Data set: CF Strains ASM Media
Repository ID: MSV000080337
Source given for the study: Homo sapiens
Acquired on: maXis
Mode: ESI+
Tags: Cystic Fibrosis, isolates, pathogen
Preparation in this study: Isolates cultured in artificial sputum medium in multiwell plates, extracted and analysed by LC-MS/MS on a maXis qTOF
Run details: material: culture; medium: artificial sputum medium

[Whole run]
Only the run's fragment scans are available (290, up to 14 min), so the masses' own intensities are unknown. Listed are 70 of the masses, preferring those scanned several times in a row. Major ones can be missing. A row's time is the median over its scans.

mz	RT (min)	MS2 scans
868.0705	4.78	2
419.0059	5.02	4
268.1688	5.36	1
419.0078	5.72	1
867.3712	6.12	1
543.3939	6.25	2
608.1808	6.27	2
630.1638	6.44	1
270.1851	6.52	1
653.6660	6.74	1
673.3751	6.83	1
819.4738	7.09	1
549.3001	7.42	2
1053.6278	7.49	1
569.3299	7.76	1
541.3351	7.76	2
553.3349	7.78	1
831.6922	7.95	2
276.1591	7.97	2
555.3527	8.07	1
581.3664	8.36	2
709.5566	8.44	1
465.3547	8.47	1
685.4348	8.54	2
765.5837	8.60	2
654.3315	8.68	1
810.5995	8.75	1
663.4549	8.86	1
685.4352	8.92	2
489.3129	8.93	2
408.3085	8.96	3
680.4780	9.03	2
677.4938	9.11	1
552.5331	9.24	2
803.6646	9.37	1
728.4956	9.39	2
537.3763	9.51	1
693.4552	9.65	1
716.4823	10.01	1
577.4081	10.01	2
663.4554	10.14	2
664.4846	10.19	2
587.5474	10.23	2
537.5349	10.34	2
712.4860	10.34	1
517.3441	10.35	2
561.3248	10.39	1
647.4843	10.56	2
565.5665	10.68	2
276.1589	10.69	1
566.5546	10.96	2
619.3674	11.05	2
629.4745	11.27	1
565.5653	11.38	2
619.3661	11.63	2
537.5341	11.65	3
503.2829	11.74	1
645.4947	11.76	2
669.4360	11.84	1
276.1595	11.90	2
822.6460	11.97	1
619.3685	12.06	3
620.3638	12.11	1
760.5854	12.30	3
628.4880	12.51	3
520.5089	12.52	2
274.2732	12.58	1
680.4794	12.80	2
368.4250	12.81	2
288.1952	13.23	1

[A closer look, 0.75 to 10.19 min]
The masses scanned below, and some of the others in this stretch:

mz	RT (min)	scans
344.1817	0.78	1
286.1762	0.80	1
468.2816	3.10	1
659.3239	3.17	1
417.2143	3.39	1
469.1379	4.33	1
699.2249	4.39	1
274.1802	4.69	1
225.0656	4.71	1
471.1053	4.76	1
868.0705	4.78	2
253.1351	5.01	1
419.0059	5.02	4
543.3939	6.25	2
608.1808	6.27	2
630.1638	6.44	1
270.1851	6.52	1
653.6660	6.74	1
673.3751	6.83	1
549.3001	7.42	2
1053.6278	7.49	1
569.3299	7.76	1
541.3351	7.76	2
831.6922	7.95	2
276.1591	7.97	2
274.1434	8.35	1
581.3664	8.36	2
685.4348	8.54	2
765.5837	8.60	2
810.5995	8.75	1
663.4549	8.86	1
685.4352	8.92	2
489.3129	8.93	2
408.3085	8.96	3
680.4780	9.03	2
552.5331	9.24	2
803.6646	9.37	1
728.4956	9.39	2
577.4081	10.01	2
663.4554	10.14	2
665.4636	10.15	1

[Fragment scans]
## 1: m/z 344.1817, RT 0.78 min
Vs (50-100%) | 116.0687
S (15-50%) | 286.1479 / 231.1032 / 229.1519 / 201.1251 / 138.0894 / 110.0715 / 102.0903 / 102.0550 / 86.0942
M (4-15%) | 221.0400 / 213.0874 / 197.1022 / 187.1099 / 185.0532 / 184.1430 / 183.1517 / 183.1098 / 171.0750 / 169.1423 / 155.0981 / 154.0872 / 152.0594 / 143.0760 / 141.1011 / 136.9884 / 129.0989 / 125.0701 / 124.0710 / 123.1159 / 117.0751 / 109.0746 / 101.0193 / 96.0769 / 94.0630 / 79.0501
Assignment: Tentative composition C15H26N3O6+.

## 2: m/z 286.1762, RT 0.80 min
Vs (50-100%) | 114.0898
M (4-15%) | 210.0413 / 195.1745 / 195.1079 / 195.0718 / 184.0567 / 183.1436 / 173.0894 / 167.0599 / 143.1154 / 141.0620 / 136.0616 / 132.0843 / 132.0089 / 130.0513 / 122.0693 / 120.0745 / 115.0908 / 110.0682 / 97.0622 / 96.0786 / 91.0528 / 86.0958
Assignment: Tentative composition C13H24N3O4+. The call may need more than this one scan.

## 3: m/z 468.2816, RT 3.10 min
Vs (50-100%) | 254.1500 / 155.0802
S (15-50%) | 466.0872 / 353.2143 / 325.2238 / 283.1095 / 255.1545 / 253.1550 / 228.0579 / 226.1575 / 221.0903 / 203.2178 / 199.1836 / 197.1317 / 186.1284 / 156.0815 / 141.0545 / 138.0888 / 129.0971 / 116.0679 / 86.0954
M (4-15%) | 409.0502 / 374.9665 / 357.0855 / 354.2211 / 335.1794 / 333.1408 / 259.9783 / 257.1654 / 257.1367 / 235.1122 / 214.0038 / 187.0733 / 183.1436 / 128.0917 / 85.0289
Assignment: Low-mass fragments fit 86.0954 C5H12N+, 85.0289 C4H5O2+. Commonly read as 86.0954 (leucine or isoleucine immonium), though other structures fit.

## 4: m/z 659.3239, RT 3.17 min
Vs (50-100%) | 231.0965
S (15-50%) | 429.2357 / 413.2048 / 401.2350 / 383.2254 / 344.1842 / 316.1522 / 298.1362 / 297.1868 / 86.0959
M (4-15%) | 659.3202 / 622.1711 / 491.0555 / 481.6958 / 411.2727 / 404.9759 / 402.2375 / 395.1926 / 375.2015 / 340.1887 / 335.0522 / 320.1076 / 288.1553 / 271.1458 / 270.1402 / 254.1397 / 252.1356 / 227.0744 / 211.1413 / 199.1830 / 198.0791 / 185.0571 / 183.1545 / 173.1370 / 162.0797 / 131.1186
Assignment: Tentative composition C28H47N6O12+. (p = 0.57).
Candidates for C28H46N6O12 [M+H]+, with the chance of each: 0.20 CCC(C)C(NC(=O)C(NC(=O)C(NC(=O)C(N)CC(=O)O)C(C)O)C(C)C)C(=O)N1CCCC1C(=O)NC(CC(=O)O)C(=O)O; 0.80 not listed
Peak assignments: 86.0959 = C5H12N+; 131.1186 = C6H15N2O+; 211.1413 = C6H19N4O4+; 231.0965 = C9H15N2O5+; 270.1402 = C7H20N5O6+; 271.1458 = C16H19N2O2+; 288.1553 = C12H22N3O5+; 659.3202 = precursor

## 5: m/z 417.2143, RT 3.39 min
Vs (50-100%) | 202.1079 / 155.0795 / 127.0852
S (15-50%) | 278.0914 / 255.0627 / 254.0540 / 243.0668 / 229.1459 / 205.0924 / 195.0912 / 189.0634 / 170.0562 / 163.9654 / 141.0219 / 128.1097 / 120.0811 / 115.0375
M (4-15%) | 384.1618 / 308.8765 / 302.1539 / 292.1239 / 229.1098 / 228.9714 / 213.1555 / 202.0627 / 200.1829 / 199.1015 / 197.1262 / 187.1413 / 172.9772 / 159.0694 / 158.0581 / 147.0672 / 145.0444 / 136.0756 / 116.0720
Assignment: Low-mass fragments fit 120.0811 C8H10N+, 116.0720 C5H10NO2+. Commonly read as 120.0811 (phenylalanine immonium), though other structures fit.

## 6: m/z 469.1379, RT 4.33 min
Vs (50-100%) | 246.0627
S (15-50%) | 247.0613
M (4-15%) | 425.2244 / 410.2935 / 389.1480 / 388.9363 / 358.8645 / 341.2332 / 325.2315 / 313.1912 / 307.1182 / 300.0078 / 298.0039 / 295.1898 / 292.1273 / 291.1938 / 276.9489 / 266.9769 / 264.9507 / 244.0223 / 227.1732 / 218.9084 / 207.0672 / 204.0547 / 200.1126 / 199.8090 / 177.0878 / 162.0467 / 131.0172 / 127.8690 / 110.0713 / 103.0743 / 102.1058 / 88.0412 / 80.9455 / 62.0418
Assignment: Tentative composition C26H18N6NaO2+. This ion alone may not settle the call.

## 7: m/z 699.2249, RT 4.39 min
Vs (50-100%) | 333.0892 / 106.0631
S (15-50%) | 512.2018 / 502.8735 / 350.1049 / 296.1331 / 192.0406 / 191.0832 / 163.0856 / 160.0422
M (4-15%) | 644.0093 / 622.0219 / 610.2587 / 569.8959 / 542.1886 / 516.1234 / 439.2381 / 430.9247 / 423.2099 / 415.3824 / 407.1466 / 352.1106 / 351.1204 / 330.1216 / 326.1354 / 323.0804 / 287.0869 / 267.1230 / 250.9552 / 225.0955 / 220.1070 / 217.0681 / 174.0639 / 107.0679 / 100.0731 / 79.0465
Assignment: Tentative composition C32H39N6O8S2+. (p = 0.57).
Candidates for C32H38N6O8S2 [M+H]+, with the chance of each: 0.48 CC1(C)SC(C(NC(=O)C(N)c2ccccc2)C(=O)NC(C(=O)NC2C(=O)N3C2SC(C)(C)C3C(=O)O)c2ccccc2)NC1C(=O)O; 0.52 not listed
Peak assignments: 160.0422 = C6H10NO2S+; 192.0406 = C8H6N3O3+; 220.1070 = C11H14N3O2+; 250.9552 = C4H3N4O5S2+

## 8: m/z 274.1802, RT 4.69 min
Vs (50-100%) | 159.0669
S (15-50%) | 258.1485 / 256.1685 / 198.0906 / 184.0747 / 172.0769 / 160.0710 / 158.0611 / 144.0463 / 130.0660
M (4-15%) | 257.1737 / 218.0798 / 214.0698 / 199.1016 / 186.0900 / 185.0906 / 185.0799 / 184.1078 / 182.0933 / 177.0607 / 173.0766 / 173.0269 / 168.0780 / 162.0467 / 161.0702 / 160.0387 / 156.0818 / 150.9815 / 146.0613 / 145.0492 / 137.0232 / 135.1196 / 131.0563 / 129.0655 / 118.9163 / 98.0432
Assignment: Ion C17H24NO2+, likely [M+H]+ of C17H23NO2; structure open. (p = 0.78).
Candidates for C17H23NO2 [M+H]+, with the chance of each: 0.13 2-(8-hydroxyoctyl)-1H-quinolin-4-one, O=c1cc(CCCCCCCCO)[nH]c2ccccc12; 0.07 2-heptyl-1-methoxy-4(1H)-quinolinone, CCCCCCCc1cc(=O)c2ccccc2n1OC; 0.80 not listed
Peak assignments: 130.0660 = C9H8N+; 146.0613 = C9H8NO+; 156.0818 = C11H10N+; 158.0611 = C10H8NO+; 160.0387 = C9H6NO2+; 172.0769 = C11H10NO+; 186.0900 = C12H12NO+; 256.1685 = C17H22NO+; 258.1485 = C16H20NO2+

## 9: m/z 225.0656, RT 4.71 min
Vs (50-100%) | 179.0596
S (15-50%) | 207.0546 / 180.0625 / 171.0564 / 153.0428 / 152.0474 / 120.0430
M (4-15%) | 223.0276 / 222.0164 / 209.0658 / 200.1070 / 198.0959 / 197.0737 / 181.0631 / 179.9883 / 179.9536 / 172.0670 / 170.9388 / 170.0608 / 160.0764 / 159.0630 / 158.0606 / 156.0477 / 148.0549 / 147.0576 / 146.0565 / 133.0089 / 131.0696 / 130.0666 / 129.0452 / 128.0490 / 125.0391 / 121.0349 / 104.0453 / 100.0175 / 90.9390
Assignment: [M+H]+ of C13H8N2O2; best candidate, uncertain: phenazine-1-carboxylic acid, O=C(O)c1cccc2nc3ccccc3nc12. (p = 0.62). Class: Diazanaphthalenes.
Candidates for C13H8N2O2 [M+H]+, with the chance of each: 0.62 phenazine-1-carboxylic acid, O=C(O)c1cccc2nc3ccccc3nc12; 0.04 phenazine-2-carboxylic acid, O=C(O)c1ccc2nc3ccccc3nc2c1; 0.34 not listed
Peak assignments: 128.0490 = C9H6N+; 129.0452 = C8H5N2+; 158.0606 = C10H8NO+; 170.0608 = C11H8NO+; 171.0564 = C10H7N2O+; 179.0596 = C12H7N2+; 207.0546 = C13H7N2O+

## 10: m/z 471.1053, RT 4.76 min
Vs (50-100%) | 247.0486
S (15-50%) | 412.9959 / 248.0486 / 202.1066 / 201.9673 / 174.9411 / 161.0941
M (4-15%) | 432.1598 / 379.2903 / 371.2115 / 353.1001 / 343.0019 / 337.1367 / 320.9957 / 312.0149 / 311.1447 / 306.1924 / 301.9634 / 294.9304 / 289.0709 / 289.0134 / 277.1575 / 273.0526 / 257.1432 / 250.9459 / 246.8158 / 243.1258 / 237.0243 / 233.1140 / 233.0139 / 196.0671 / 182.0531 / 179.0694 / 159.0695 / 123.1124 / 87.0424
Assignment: Appears at about the same time as scan 9, and the two masses fit one molecule, C13H8N2O2, as [M+H]+ there and [2M+Na]+ here. That would make the ion C26H16N4NaO4+.

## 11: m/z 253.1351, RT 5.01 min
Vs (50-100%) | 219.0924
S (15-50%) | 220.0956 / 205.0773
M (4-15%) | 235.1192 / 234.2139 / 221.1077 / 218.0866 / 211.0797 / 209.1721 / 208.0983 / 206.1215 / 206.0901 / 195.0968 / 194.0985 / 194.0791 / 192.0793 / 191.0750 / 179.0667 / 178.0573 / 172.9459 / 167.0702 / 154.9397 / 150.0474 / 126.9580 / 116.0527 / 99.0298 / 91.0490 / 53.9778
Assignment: Ion C16H17N2O+, likely [M+H]+ of C16H16N2O; structure open. A better scan would help confirm this. (p = 0.74).
Peak assignments: 192.0793 = C14H10N+; 205.0773 = C14H9N2+; 219.0924 = C15H11N2+; 221.1077 = C15H13N2+

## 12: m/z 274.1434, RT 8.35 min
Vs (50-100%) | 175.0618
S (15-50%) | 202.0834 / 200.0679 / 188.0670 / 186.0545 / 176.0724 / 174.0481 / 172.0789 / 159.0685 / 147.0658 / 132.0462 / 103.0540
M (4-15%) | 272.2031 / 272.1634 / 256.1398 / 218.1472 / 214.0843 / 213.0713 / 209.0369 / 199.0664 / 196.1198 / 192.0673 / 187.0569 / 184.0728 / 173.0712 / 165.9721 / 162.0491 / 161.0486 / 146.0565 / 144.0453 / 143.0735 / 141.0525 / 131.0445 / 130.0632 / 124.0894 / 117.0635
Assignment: Ion C16H20NO3+, likely [M+H]+ of C16H19NO3; structure open. Some main peaks are unassigned, so the spectrum may be mixed.

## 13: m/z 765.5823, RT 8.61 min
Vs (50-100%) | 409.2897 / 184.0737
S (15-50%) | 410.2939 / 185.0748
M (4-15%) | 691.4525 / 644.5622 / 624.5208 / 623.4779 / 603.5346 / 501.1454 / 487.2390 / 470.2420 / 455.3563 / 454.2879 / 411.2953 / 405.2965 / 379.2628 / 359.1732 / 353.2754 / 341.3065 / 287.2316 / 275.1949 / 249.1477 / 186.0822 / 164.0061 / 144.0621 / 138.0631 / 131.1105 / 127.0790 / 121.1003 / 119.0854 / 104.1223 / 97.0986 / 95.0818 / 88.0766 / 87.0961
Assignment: Low-mass fragments fit 119.0854 C9H11+, 88.0766 C4H10NO+.

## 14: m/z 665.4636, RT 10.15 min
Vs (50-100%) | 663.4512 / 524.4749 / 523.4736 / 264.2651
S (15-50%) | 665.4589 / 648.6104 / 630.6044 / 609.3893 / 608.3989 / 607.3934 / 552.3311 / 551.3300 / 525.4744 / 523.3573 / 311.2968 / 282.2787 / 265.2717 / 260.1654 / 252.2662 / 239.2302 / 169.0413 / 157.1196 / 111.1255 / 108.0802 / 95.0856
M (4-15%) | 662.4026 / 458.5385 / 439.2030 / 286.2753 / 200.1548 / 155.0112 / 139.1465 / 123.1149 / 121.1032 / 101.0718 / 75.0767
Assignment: Tentative composition C36H66NaO9+. The call may need more than this one scan. Some main peaks are unassigned, so the spectrum may be mixed.

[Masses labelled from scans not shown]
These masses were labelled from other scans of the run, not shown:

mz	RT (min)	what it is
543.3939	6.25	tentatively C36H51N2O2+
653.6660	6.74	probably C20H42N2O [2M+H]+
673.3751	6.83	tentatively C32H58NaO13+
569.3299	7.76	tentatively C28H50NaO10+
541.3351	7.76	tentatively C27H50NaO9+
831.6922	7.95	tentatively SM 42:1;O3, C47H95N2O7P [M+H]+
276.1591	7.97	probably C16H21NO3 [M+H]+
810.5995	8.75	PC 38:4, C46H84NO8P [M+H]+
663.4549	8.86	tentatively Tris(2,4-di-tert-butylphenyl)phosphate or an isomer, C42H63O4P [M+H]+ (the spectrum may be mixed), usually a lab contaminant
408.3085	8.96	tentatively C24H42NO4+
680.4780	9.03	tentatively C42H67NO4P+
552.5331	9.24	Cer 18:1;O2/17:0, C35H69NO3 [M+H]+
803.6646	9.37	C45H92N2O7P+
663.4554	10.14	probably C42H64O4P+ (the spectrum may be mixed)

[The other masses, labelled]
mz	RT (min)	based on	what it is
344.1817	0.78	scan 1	tentatively C15H26N3O6+
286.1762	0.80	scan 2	tentatively C13H24N3O4+
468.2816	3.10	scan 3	unlabelled
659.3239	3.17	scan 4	tentatively C28H47N6O12+
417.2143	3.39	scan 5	unlabelled
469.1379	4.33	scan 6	tentatively C26H18N6NaO2+
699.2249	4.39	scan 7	tentatively C32H39N6O8S2+
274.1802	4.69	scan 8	probably C17H23NO2 [M+H]+
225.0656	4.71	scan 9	tentatively phenazine-1-carboxylic acid, C13H8N2O2 [M+H]+
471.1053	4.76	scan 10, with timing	probably [2M+Na]+ of the molecule that gives 225.0656 (tentatively phenazine-1-carboxylic acid)
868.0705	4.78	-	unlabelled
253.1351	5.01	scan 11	probably C16H16N2O [M+H]+
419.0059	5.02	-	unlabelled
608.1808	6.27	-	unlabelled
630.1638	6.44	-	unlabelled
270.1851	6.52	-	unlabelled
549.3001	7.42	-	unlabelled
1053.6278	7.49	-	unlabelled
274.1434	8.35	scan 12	probably C16H19NO3 [M+H]+ (the spectrum may be mixed)
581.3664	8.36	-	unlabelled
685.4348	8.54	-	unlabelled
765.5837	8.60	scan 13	unlabelled
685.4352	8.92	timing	probably [M+Na]+ of the molecule that gives 663.4549 (tentatively Tris(2,4-di-tert-butylphenyl)phosphate or an isomer), usually a lab contaminant
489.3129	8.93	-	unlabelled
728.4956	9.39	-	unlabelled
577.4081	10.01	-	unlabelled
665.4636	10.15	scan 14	tentatively C36H66NaO9+ (the spectrum may be mixed)

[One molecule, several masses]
- At 4.71 min, 2 masses probably come from one molecule, tentatively phenazine-1-carboxylic acid (C13H8N2O2): 225.0656 [M+H]+ and 471.1053 [2M+Na]+.
- At 8.86 min, 2 masses probably come from one molecule, tentatively Tris(2,4-di-tert-butylphenyl)phosphate or an isomer (C42H63O4P), usually a lab contaminant: 663.4549 [M+H]+ and 685.4352 [M+Na]+.